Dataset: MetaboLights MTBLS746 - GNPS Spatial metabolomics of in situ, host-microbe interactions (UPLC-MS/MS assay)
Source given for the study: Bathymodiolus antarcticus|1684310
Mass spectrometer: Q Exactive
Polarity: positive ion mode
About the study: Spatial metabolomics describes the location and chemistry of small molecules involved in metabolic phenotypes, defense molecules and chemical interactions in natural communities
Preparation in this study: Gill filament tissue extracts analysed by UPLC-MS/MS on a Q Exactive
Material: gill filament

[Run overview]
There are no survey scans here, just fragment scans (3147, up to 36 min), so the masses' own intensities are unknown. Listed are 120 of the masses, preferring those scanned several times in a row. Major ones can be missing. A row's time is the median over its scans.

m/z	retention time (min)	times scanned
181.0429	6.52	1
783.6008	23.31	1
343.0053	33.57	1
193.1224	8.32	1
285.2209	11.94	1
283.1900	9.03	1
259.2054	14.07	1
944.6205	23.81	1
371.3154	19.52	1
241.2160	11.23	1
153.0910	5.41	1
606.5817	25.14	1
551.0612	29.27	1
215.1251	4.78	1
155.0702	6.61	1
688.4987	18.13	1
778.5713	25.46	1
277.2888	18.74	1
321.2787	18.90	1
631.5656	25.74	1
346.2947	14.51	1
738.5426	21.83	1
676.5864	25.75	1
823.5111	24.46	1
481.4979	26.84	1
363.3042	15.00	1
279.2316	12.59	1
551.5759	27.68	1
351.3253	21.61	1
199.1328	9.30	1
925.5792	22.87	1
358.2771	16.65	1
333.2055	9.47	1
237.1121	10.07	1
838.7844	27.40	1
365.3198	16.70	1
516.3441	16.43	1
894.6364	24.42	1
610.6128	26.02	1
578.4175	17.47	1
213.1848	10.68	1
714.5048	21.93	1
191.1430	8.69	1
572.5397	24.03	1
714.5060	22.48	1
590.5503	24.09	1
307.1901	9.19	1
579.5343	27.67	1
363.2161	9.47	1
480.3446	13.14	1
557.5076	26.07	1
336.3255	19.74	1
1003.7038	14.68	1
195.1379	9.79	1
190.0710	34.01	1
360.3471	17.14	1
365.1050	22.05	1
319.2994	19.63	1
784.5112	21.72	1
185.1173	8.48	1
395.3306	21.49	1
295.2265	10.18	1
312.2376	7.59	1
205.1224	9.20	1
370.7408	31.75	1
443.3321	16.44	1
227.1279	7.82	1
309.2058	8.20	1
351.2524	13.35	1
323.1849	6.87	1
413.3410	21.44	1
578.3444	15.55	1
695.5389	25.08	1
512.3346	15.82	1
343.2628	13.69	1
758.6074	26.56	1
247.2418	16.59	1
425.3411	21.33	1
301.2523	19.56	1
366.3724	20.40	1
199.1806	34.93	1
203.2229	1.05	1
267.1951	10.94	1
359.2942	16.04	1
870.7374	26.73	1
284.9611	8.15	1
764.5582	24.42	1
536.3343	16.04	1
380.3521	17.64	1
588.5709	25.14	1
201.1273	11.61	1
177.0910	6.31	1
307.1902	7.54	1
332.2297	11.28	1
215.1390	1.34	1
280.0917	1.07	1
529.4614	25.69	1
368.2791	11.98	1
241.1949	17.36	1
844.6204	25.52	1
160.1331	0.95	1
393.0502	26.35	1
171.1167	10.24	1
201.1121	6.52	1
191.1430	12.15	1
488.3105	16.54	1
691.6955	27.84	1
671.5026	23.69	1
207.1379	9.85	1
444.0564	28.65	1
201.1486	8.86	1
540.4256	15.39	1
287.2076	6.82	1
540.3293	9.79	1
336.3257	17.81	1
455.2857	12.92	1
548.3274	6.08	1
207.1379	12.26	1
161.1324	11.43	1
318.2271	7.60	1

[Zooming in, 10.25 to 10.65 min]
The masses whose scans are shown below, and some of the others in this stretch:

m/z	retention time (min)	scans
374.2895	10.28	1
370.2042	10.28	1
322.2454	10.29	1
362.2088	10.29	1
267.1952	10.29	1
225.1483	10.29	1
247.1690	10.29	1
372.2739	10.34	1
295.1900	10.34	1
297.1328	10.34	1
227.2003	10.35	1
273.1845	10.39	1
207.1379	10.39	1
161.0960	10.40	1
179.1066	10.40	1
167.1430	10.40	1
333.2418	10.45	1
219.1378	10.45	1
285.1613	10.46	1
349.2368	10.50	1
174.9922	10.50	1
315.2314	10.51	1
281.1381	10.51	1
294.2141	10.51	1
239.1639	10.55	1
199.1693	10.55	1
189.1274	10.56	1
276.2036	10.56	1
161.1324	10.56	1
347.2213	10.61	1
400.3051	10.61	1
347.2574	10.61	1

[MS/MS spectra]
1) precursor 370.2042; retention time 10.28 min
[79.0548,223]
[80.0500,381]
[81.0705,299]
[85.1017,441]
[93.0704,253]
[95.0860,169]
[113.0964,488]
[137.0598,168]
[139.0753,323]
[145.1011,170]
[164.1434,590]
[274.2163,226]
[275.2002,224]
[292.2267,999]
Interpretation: Tentative composition C19H32NO4S+. Estimated probability 0.76.
Peak assignments: m/z 79.0548 C6H7+; m/z 80.0500 C5H6N+; m/z 81.0705 C6H9+; m/z 85.1017 C6H13+; m/z 93.0704 C7H9+; m/z 95.0860 C7H11+; m/z 113.0964 C7H13O+; m/z 137.0598 C8H9O2+; m/z 139.0753 C8H11O2+; m/z 145.1011 C11H13+; m/z 164.1434 C11H18N+; m/z 274.2163 C18H28NO+ loss of CH4O3S

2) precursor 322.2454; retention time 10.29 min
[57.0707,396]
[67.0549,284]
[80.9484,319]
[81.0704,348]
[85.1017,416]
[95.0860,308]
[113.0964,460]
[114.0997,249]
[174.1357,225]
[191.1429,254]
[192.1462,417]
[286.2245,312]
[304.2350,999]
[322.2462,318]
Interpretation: Tentative composition C20H33O3+. The selected precursor is its M+1 isotope peak. Estimated probability 0.58.

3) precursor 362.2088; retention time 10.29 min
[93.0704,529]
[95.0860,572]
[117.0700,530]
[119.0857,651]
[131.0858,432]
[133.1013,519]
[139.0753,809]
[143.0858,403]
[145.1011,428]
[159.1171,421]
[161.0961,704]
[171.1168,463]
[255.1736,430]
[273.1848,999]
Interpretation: Low-mass fragments fit 171.1168 C13H15+, 161.0961 C11H13O+, 159.1171 C12H15+, 145.1011 C11H13+, 143.0858 C11H11+, 133.1013 C10H13+, 131.0858 C10H11+, 119.0857 C9H11+, 117.0700 C9H9+, 95.0860 C7H11+, 93.0704 C7H9+.

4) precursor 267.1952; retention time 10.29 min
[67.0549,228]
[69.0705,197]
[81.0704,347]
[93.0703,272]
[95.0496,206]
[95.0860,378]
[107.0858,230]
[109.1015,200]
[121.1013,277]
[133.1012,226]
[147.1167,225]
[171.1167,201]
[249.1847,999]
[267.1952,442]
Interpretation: Composition C16H27O3+; not identified further. Estimated probability 1.00.
Peak assignments: m/z 67.0549 C5H7+; m/z 69.0705 C5H9+ loss of C11H18O3; m/z 81.0704 C6H9+ loss of C10H18O3; m/z 93.0703 C7H9+ loss of C9H18O3; m/z 95.0496 C6H7O+ loss of C10H20O2; m/z 95.0860 C7H11+ loss of C9H16O3; m/z 107.0858 C8H11+ loss of C8H16O3; m/z 109.1015 C8H13+ loss of C8H14O3; m/z 133.1012 C10H13+ loss of C6H14O3; m/z 147.1167 C11H15+ loss of C5H12O3; m/z 171.1167 C13H15+; m/z 249.1847 C16H25O2+ loss of H2O; m/z 267.1952 precursor

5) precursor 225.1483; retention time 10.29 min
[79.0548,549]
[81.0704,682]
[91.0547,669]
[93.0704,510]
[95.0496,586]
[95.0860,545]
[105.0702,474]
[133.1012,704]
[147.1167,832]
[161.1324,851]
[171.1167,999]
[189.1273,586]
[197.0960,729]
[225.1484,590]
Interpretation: Likely formula C13H20O3 ([M+H]+, ion C13H21O3+). Estimated probability 0.82.
Peak assignments: m/z 79.0548 C6H7+ loss of C7H14O3; m/z 81.0704 C6H9+ loss of C7H12O3; m/z 91.0547 C7H7+ loss of C6H14O3; m/z 93.0704 C7H9+ loss of C6H12O3; m/z 95.0496 C6H7O+ loss of C7H14O2; m/z 95.0860 C7H11+ loss of C6H10O3; m/z 105.0702 C8H9+ loss of C5H12O3; m/z 133.1012 C10H13+ loss of C3H8O3; m/z 147.1167 C11H15+ loss of C2H6O3; m/z 161.1324 C12H17+ loss of CH2O2 + H2O; m/z 171.1167 C13H15+ loss of 3 H2O; m/z 189.1273 C13H17O+ loss of 2 H2O; m/z 225.1484 precursor

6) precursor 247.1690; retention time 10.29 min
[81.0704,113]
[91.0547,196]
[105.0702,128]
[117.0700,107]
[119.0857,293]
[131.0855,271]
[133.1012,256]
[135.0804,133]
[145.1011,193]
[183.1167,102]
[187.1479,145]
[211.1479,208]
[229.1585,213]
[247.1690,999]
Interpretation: Composition C16H23O2+; not identified further. Estimated probability 1.00.
Peak assignments: m/z 81.0704 C6H9+ loss of C10H14O2; m/z 91.0547 C7H7+ loss of C9H16O2; m/z 105.0702 C8H9+ loss of C8H14O2; m/z 117.0700 C9H9+ loss of C7H14O2; m/z 119.0857 C9H11+ loss of C7H12O2; m/z 131.0855 C10H11+ loss of C6H12O2; m/z 133.1012 C10H13+ loss of C6H10O2; m/z 135.0804 C9H11O+ loss of C7H12O; m/z 145.1011 C11H13+ loss of C5H10O2; m/z 183.1167 C14H15+; m/z 187.1479 C14H19+ loss of C2H4O2; m/z 211.1479 C16H19+ loss of 2 H2O; m/z 229.1585 C16H21O+ loss of H2O; m/z 247.1690 precursor

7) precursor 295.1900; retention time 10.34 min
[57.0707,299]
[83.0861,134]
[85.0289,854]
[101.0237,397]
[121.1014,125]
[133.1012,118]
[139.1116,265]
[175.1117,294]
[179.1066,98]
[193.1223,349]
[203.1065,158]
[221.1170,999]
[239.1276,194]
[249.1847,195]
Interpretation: Likely formula C17H26O4 ([M+H]+, ion C17H27O4+). Estimated probability 0.87.
Peak assignments: m/z 57.0707 C4H9+; m/z 83.0861 C6H11+; m/z 85.0289 C4H5O2+; m/z 101.0237 C4H5O3+ loss of C13H22O; m/z 133.1012 C10H13+ loss of C7H14O4; m/z 139.1116 C9H15O+ loss of C8H12O3; m/z 175.1117 C12H15O+ loss of C5H12O3; m/z 179.1066 C11H15O2+ loss of C6H12O2; m/z 193.1223 C12H17O2+ loss of C5H10O2; m/z 221.1170 C13H17O3+ loss of C4H10O; m/z 239.1276 C13H19O4+ loss of C4H8; m/z 249.1847 C16H25O2+ loss of CH2O2

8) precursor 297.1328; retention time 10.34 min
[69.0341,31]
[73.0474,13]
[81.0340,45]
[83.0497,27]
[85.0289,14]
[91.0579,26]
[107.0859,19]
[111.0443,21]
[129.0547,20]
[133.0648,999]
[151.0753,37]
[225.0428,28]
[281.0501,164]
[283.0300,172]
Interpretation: Likely formula C15H20O6 ([M+H]+, ion C15H21O6+). Estimated probability 0.93. Class: Benzene and substituted derivatives.
Peak assignments: m/z 81.0340 C5H5O+; m/z 133.0648 C9H9O+ loss of C6H12O5

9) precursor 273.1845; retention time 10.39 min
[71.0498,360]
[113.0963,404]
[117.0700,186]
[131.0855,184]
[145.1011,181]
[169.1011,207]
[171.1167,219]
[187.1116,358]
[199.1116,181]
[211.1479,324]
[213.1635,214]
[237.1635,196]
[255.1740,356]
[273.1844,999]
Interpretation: Composition C18H25O2+; not identified further. Estimated probability 0.99.
Peak assignments: m/z 71.0498 C4H7O+; m/z 113.0963 C7H13O+ loss of C11H12O; m/z 117.0700 C9H9+ loss of C9H16O2; m/z 131.0855 C10H11+ loss of C8H14O2; m/z 145.1011 C11H13+ loss of C7H12O2; m/z 169.1011 C13H13+ loss of C5H12O2; m/z 171.1167 C13H15+ loss of C5H10O2; m/z 187.1116 C13H15O+ loss of C5H10O; m/z 199.1116 C14H15O+ loss of C4H10O; m/z 211.1479 C16H19+ loss of C2H6O2; m/z 213.1635 C16H21+ loss of C2H4O2; m/z 237.1635 C18H21+ loss of 2 H2O; m/z 255.1740 C18H23O+ loss of H2O; m/z 273.1844 precursor

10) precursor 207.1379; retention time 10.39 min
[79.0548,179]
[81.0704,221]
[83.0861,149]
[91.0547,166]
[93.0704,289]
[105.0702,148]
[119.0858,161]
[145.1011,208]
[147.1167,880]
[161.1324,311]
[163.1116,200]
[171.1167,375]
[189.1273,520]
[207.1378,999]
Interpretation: Composition C13H19O2+; not identified further. Estimated probability 1.00.
Peak assignments: m/z 79.0548 C6H7+ loss of C7H12O2; m/z 81.0704 C6H9+ loss of C7H10O2; m/z 83.0861 C6H11+ loss of C7H8O2; m/z 91.0547 C7H7+ loss of C6H12O2; m/z 93.0704 C7H9+ loss of C6H10O2; m/z 105.0702 C8H9+ loss of C5H10O2; m/z 119.0858 C9H11+ loss of C4H8O2; m/z 145.1011 C11H13+ loss of C2H6O2; m/z 147.1167 C11H15+ loss of C2H4O2; m/z 161.1324 C12H17+ loss of CH2O2; m/z 163.1116 C11H15O+ loss of C2H4O; m/z 171.1167 C13H15+ loss of 2 H2O; m/z 189.1273 C13H17O+ loss of H2O; m/z 207.1378 precursor

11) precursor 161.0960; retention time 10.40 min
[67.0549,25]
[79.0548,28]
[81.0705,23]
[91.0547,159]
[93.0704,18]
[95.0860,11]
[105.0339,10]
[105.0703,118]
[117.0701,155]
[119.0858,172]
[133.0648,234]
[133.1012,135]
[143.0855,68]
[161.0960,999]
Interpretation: Composition C11H13O+; not identified further. Estimated probability 1.00.
Peak assignments: m/z 67.0549 C5H7+ loss of C6H6O; m/z 79.0548 C6H7+ loss of C5H6O; m/z 81.0705 C6H9+ loss of C5H4O; m/z 91.0547 C7H7+ loss of C4H6O; m/z 93.0704 C7H9+ loss of C4H4O; m/z 95.0860 C7H11+ loss of C4H2O; m/z 105.0339 C7H5O+ loss of C4H8; m/z 105.0703 C8H9+ loss of C3H4O; m/z 117.0701 C9H9+ loss of C2H4O; m/z 119.0858 C9H11+ loss of C2H2O; m/z 133.0648 C9H9O+ loss of C2H4; m/z 133.1012 C10H13+ loss of CO; m/z 143.0855 C11H11+ loss of H2O; m/z 161.0960 precursor

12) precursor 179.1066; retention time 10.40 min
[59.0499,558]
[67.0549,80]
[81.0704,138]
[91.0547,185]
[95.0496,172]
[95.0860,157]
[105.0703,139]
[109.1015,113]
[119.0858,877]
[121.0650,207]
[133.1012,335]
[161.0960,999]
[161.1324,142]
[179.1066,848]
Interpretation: Composition C11H15O2+; not identified further. Estimated probability 1.00.
Peak assignments: m/z 59.0499 C3H7O+ loss of C8H8O; m/z 67.0549 C5H7+ loss of C6H8O2; m/z 81.0704 C6H9+ loss of C5H6O2; m/z 91.0547 C7H7+ loss of C4H8O2; m/z 95.0496 C6H7O+ loss of C5H8O; m/z 95.0860 C7H11+ loss of C4H4O2; m/z 105.0703 C8H9+ loss of C3H6O2; m/z 109.1015 C8H13+ loss of C3H2O2; m/z 119.0858 C9H11+ loss of C2H4O2; m/z 121.0650 C8H9O+ loss of C3H6O; m/z 133.1012 C10H13+ loss of CH2O2; m/z 161.0960 C11H13O+ loss of H2O; m/z 179.1066 precursor

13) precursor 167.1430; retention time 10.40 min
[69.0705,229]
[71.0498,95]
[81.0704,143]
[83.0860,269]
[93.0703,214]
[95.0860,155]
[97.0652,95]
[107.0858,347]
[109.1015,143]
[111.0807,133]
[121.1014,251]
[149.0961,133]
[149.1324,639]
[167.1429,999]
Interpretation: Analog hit: 12-Hydroxy lauric acid | O=C(O)CCCCCCCCCCCO | [M+H-2H2O]+ | delta -14.0157 | -CH2. That gives C11H19O+. The scaffold is a hypothesis.
Peak assignments: m/z 69.0705 C5H9+ loss of C6H10O; m/z 71.0498 C4H7O+ loss of C7H12; m/z 81.0704 C6H9+ loss of C5H10O; m/z 83.0860 C6H11+ loss of C5H8O; m/z 93.0703 C7H9+ loss of C4H10O; m/z 95.0860 C7H11+ loss of C4H8O; m/z 97.0652 C6H9O+ loss of C5H10; m/z 107.0858 C8H11+ loss of C3H8O; m/z 109.1015 C8H13+ loss of C3H6O; m/z 111.0807 C7H11O+ loss of C4H8; m/z 149.1324 C11H17+ loss of H2O; m/z 167.1429 precursor

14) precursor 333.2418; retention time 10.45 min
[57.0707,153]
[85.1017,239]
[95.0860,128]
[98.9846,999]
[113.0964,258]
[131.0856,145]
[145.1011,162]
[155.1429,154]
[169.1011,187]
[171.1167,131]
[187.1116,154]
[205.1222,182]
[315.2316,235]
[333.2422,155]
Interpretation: Composition C21H33O3+; not identified further. Estimated probability 0.98.
Peak assignments: m/z 57.0707 C4H9+; m/z 85.1017 C6H13+; m/z 95.0860 C7H11+; m/z 113.0964 C7H13O+; m/z 131.0856 C10H11+; m/z 145.1011 C11H13+ loss of C10H20O3; m/z 155.1429 C10H19O+ loss of C11H14O2; m/z 169.1011 C13H13+; m/z 171.1167 C13H15+ loss of C8H18O3; m/z 187.1116 C13H15O+ loss of C8H18O2; m/z 205.1222 C13H17O2+ loss of C8H16O; m/z 315.2316 C21H31O2+ loss of H2O; m/z 333.2422 precursor

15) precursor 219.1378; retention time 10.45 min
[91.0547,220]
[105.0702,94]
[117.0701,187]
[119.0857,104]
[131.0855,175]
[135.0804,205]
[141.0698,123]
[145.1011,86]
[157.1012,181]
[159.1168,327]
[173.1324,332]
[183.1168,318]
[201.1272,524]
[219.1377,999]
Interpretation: Composition C14H19O2+; not identified further. Estimated probability 1.00.
Peak assignments: m/z 91.0547 C7H7+ loss of C7H12O2; m/z 105.0702 C8H9+ loss of C6H10O2; m/z 117.0701 C9H9+ loss of C5H10O2; m/z 119.0857 C9H11+ loss of C5H8O2; m/z 131.0855 C10H11+ loss of C4H8O2; m/z 135.0804 C9H11O+ loss of C5H8O; m/z 141.0698 C11H9+; m/z 145.1011 C11H13+ loss of C3H6O2; m/z 157.1012 C12H13+ loss of C2H6O2; m/z 159.1168 C12H15+ loss of C2H4O2; m/z 173.1324 C13H17+ loss of CH2O2; m/z 183.1168 C14H15+ loss of 2 H2O; m/z 201.1272 C14H17O+ loss of H2O; m/z 219.1377 precursor

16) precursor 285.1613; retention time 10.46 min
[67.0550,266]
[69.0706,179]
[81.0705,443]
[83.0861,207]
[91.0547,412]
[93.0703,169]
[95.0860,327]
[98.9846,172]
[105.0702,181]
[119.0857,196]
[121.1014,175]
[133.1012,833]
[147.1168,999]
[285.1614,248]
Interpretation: Formula candidates: C16H26ClO2+ 0.28. Low-mass fragments fit 147.1168 C11H15+, 133.1012 C10H13+, 119.0857 C9H11+, 105.0702 C8H9+, 95.0860 C7H11+, 93.0703 C7H9+, 91.0547 C7H7+, 83.0861 C6H11+, 81.0705 C6H9+, 69.0706 C5H9+. Often a marker: 91.0547 (benzyl or tropylium); isomers are possible.

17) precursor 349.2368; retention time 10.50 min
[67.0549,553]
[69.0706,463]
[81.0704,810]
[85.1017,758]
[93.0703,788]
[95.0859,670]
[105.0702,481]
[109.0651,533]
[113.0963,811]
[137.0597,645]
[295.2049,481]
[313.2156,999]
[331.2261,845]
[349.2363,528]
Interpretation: Composition C21H33O4+; not identified further. Estimated probability 1.00.
Peak assignments: m/z 67.0549 C5H7+; m/z 69.0706 C5H9+; m/z 81.0704 C6H9+; m/z 85.1017 C6H13+; m/z 93.0703 C7H9+; m/z 95.0859 C7H11+; m/z 105.0702 C8H9+; m/z 109.0651 C7H9O+; m/z 113.0963 C7H13O+; m/z 137.0597 C8H9O2+; m/z 349.2363 precursor

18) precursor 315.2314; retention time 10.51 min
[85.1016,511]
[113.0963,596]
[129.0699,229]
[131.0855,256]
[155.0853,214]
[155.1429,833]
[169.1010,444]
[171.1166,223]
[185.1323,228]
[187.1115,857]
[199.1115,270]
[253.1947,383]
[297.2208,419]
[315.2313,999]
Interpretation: Composition C21H31O2+; not identified further. Estimated probability 1.00.
Peak assignments: m/z 85.1016 C6H13+; m/z 113.0963 C7H13O+; m/z 129.0699 C10H9+ loss of C11H22O2; m/z 131.0855 C10H11+ loss of C11H20O2; m/z 155.0853 C12H11+ loss of C9H20O2; m/z 155.1429 C10H19O+ loss of C11H12O; m/z 169.1010 C13H13+ loss of C8H18O2; m/z 171.1166 C13H15+ loss of C8H16O2; m/z 185.1323 C14H17+ loss of C7H14O2; m/z 187.1115 C13H15O+ loss of C8H16O; m/z 199.1115 C14H15O+ loss of C7H16O; m/z 315.2313 precursor

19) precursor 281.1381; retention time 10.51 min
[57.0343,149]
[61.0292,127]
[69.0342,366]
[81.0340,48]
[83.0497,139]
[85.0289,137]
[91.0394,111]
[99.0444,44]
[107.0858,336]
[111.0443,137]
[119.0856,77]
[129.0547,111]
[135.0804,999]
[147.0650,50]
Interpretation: Composition C15H21O5+; not identified further. Estimated probability 1.00.
Ranked candidates for C15H22O6 [M+H-H2O]+: Cc1ccc(C2OC(CO)C(O)C(C(O)CO)O2)cc1C (0.27); Cc1ccc(C2OCC(O)C(C(O)C(O)CO)O2)cc1C (0.09); Cc1ccc(C2OCC(O)C(C(O)C(O)CO)O2)c(C)c1 (0.07); something else (0.57)
Peak assignments: m/z 57.0343 C3H5O+; m/z 61.0292 C2H5O2+; m/z 69.0342 C4H5O+; m/z 81.0340 C5H5O+; m/z 83.0497 C5H7O+ loss of C10H14O4; m/z 85.0289 C4H5O2+ loss of C11H16O3; m/z 91.0394 C3H7O3+ loss of C12H14O2; m/z 99.0444 C5H7O2+ loss of C10H14O3; m/z 107.0858 C8H11+ loss of C7H10O5; m/z 111.0443 C6H7O2+ loss of C9H14O3; m/z 119.0856 C9H11+ loss of C6H10O5; m/z 129.0547 C6H9O3+ loss of C9H12O2; m/z 135.0804 C9H11O+ loss of C6H10O4; m/z 147.0650 C6H11O4+ loss of C9H10O

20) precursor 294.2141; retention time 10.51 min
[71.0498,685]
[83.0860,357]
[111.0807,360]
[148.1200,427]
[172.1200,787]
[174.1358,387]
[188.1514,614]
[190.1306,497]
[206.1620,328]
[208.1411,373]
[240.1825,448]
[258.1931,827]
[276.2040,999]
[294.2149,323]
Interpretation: Mass differences fit H2O to 276.2040, 2 H2O to 258.1931, 3 H2O to 240.1825. Low-mass fragments fit 111.0807 C7H11O+, 83.0860 C6H11+, 71.0498 C4H7O+.

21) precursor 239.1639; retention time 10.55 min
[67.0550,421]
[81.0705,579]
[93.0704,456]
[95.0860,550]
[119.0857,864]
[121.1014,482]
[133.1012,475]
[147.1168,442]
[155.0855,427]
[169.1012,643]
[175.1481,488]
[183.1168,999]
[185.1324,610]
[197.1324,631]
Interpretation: Composition C14H23O3+; not identified further. Estimated probability 0.97.
Peak assignments: m/z 67.0550 C5H7+ loss of C9H16O3; m/z 81.0705 C6H9+ loss of C8H14O3; m/z 93.0704 C7H9+ loss of C7H14O3; m/z 95.0860 C7H11+ loss of C7H12O3; m/z 119.0857 C9H11+ loss of C5H12O3; m/z 133.1012 C10H13+ loss of C4H10O3; m/z 147.1168 C11H15+ loss of C3H8O3; m/z 155.0855 C12H11+; m/z 169.1012 C13H13+; m/z 175.1481 C13H19+ loss of CH2O2 + H2O; m/z 185.1324 C14H17+ loss of 3 H2O

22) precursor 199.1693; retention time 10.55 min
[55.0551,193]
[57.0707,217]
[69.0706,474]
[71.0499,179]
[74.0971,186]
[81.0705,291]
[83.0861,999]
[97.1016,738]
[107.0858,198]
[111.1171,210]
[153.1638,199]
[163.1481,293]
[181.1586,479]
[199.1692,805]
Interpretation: Composition C12H23O2+; not identified further. Estimated probability 1.00.
Peak assignments: m/z 55.0551 C4H7+ loss of C8H16O2; m/z 57.0707 C4H9+ loss of C8H14O2; m/z 69.0706 C5H9+ loss of C7H14O2; m/z 71.0499 C4H7O+ loss of C8H16O; m/z 81.0705 C6H9+ loss of C6H14O2; m/z 83.0861 C6H11+ loss of C6H12O2; m/z 97.1016 C7H13+ loss of C5H10O2; m/z 107.0858 C8H11+; m/z 111.1171 C8H15+ loss of C4H8O2; m/z 153.1638 C11H21+ loss of CH2O2; m/z 163.1481 C12H19+ loss of 2 H2O; m/z 181.1586 C12H21O+ loss of H2O; m/z 199.1692 precursor

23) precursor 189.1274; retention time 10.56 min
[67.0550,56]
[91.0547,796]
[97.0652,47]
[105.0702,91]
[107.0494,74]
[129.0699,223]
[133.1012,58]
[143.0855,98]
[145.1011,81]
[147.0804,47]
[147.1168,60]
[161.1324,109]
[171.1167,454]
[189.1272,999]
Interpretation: Composition C13H17O+; not identified further. Estimated probability 1.00.
Peak assignments: m/z 67.0550 C5H7+ loss of C8H10O; m/z 91.0547 C7H7+ loss of C6H10O; m/z 97.0652 C6H9O+ loss of C7H8; m/z 105.0702 C8H9+ loss of C5H8O; m/z 107.0494 C7H7O+ loss of C6H10; m/z 129.0699 C10H9+ loss of C3H8O; m/z 133.1012 C10H13+ loss of C3H4O; m/z 143.0855 C11H11+ loss of C2H6O; m/z 145.1011 C11H13+ loss of C2H4O; m/z 147.0804 C10H11O+ loss of C3H6; m/z 147.1168 C11H15+ loss of C2H2O; m/z 161.1324 C12H17+ loss of CO; m/z 171.1167 C13H15+ loss of H2O; m/z 189.1272 precursor

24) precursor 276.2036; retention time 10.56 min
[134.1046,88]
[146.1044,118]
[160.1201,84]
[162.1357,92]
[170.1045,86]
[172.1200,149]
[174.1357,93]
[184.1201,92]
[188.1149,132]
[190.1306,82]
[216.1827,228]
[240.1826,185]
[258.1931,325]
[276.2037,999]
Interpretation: Mass differences fit H2O to 258.1931, 2 H2O to 240.1826, C2H4O2 to 216.1827. Low-mass fragments fit 174.1357 C6H16N5O+, 172.1200 C6H14N5O+.

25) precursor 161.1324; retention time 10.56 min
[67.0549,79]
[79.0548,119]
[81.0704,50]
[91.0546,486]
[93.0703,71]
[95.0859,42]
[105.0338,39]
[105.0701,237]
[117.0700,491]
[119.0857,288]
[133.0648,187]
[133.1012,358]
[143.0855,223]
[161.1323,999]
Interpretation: Composition C12H17+; not identified further. Estimated probability 1.00.
Peak assignments: m/z 67.0549 C5H7+ loss of C7H10; m/z 79.0548 C6H7+ loss of C6H10; m/z 81.0704 C6H9+ loss of C6H8; m/z 91.0546 C7H7+ loss of C5H10; m/z 93.0703 C7H9+ loss of C5H8; m/z 95.0859 C7H11+ loss of C5H6; m/z 105.0701 C8H9+ loss of C4H8; m/z 117.0700 C9H9+ loss of C3H8; m/z 119.0857 C9H11+ loss of C3H6; m/z 133.1012 C10H13+ loss of C2H4; m/z 161.1323 precursor

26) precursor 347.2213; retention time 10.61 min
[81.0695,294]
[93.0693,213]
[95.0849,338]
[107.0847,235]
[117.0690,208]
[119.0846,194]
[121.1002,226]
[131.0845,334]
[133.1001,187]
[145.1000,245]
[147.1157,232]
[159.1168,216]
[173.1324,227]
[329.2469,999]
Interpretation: Low-mass fragments fit 173.1324 C13H17+, 159.1168 C12H15+.

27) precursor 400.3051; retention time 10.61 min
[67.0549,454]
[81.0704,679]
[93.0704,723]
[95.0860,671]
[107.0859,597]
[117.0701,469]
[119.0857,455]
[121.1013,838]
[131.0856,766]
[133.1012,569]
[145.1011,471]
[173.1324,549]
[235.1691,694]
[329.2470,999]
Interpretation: Likely formula C22H38O5 ([M+NH4]+, ion C22H42NO5+). Estimated probability 0.90.
Peak assignments: m/z 67.0549 C5H7+; m/z 81.0704 C6H9+; m/z 93.0704 C7H9+; m/z 95.0860 C7H11+; m/z 107.0859 C8H11+; m/z 117.0701 C9H9+; m/z 119.0857 C9H11+; m/z 131.0856 C10H11+; m/z 133.1012 C10H13+; m/z 145.1011 C11H13+; m/z 173.1324 C13H17+

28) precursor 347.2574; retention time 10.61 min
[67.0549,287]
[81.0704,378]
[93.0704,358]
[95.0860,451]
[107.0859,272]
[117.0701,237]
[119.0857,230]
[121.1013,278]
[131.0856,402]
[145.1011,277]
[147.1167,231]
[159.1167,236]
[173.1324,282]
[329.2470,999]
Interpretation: Composition C22H35O3+; not identified further. Estimated probability 1.00.
Peak assignments: m/z 67.0549 C5H7+; m/z 81.0704 C6H9+; m/z 93.0704 C7H9+; m/z 95.0860 C7H11+; m/z 107.0859 C8H11+; m/z 117.0701 C9H9+; m/z 119.0857 C9H11+; m/z 131.0856 C10H11+; m/z 145.1011 C11H13+; m/z 147.1167 C11H15+; m/z 159.1167 C12H15+ loss of C10H20O3; m/z 173.1324 C13H17+ loss of C9H18O3

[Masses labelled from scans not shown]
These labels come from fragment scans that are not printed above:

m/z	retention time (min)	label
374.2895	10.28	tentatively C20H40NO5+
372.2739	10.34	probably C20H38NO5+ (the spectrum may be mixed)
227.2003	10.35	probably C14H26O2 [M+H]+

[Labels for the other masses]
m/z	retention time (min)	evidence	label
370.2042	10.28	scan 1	tentatively C19H32NO4S+
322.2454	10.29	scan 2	perhaps an isotope peak of C20H33O3+
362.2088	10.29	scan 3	unknown
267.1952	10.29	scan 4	C16H27O3+
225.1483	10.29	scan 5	probably C13H20O3 [M+H]+
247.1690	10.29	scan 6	C16H23O2+
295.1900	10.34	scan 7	probably C17H26O4 [M+H]+
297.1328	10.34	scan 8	probably C15H20O6 [M+H]+
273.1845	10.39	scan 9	C18H25O2+
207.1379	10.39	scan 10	C13H19O2+
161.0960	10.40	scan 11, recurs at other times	C11H13O+ (perhaps background, or a peak's tail)
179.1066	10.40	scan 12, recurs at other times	C11H15O2+ (perhaps background, or a peak's tail)
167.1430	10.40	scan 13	C11H19O+
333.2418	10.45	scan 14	C21H33O3+
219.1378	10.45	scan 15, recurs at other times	C14H19O2+ (perhaps background, or a peak's tail)
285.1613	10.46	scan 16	unknown
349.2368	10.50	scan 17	C21H33O4+
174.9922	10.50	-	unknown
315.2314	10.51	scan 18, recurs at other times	C21H31O2+ (perhaps background, or a peak's tail)
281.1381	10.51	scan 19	C15H21O5+
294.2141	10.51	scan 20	unknown
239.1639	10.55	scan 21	C14H23O3+
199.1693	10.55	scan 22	C12H23O2+
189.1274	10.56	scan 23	C13H17O+
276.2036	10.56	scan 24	unknown
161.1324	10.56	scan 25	C12H17+
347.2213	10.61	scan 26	unknown
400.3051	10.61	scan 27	probably C22H38O5 [M+NH4]+
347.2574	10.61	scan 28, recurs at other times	C22H35O3+ (perhaps background, or a peak's tail)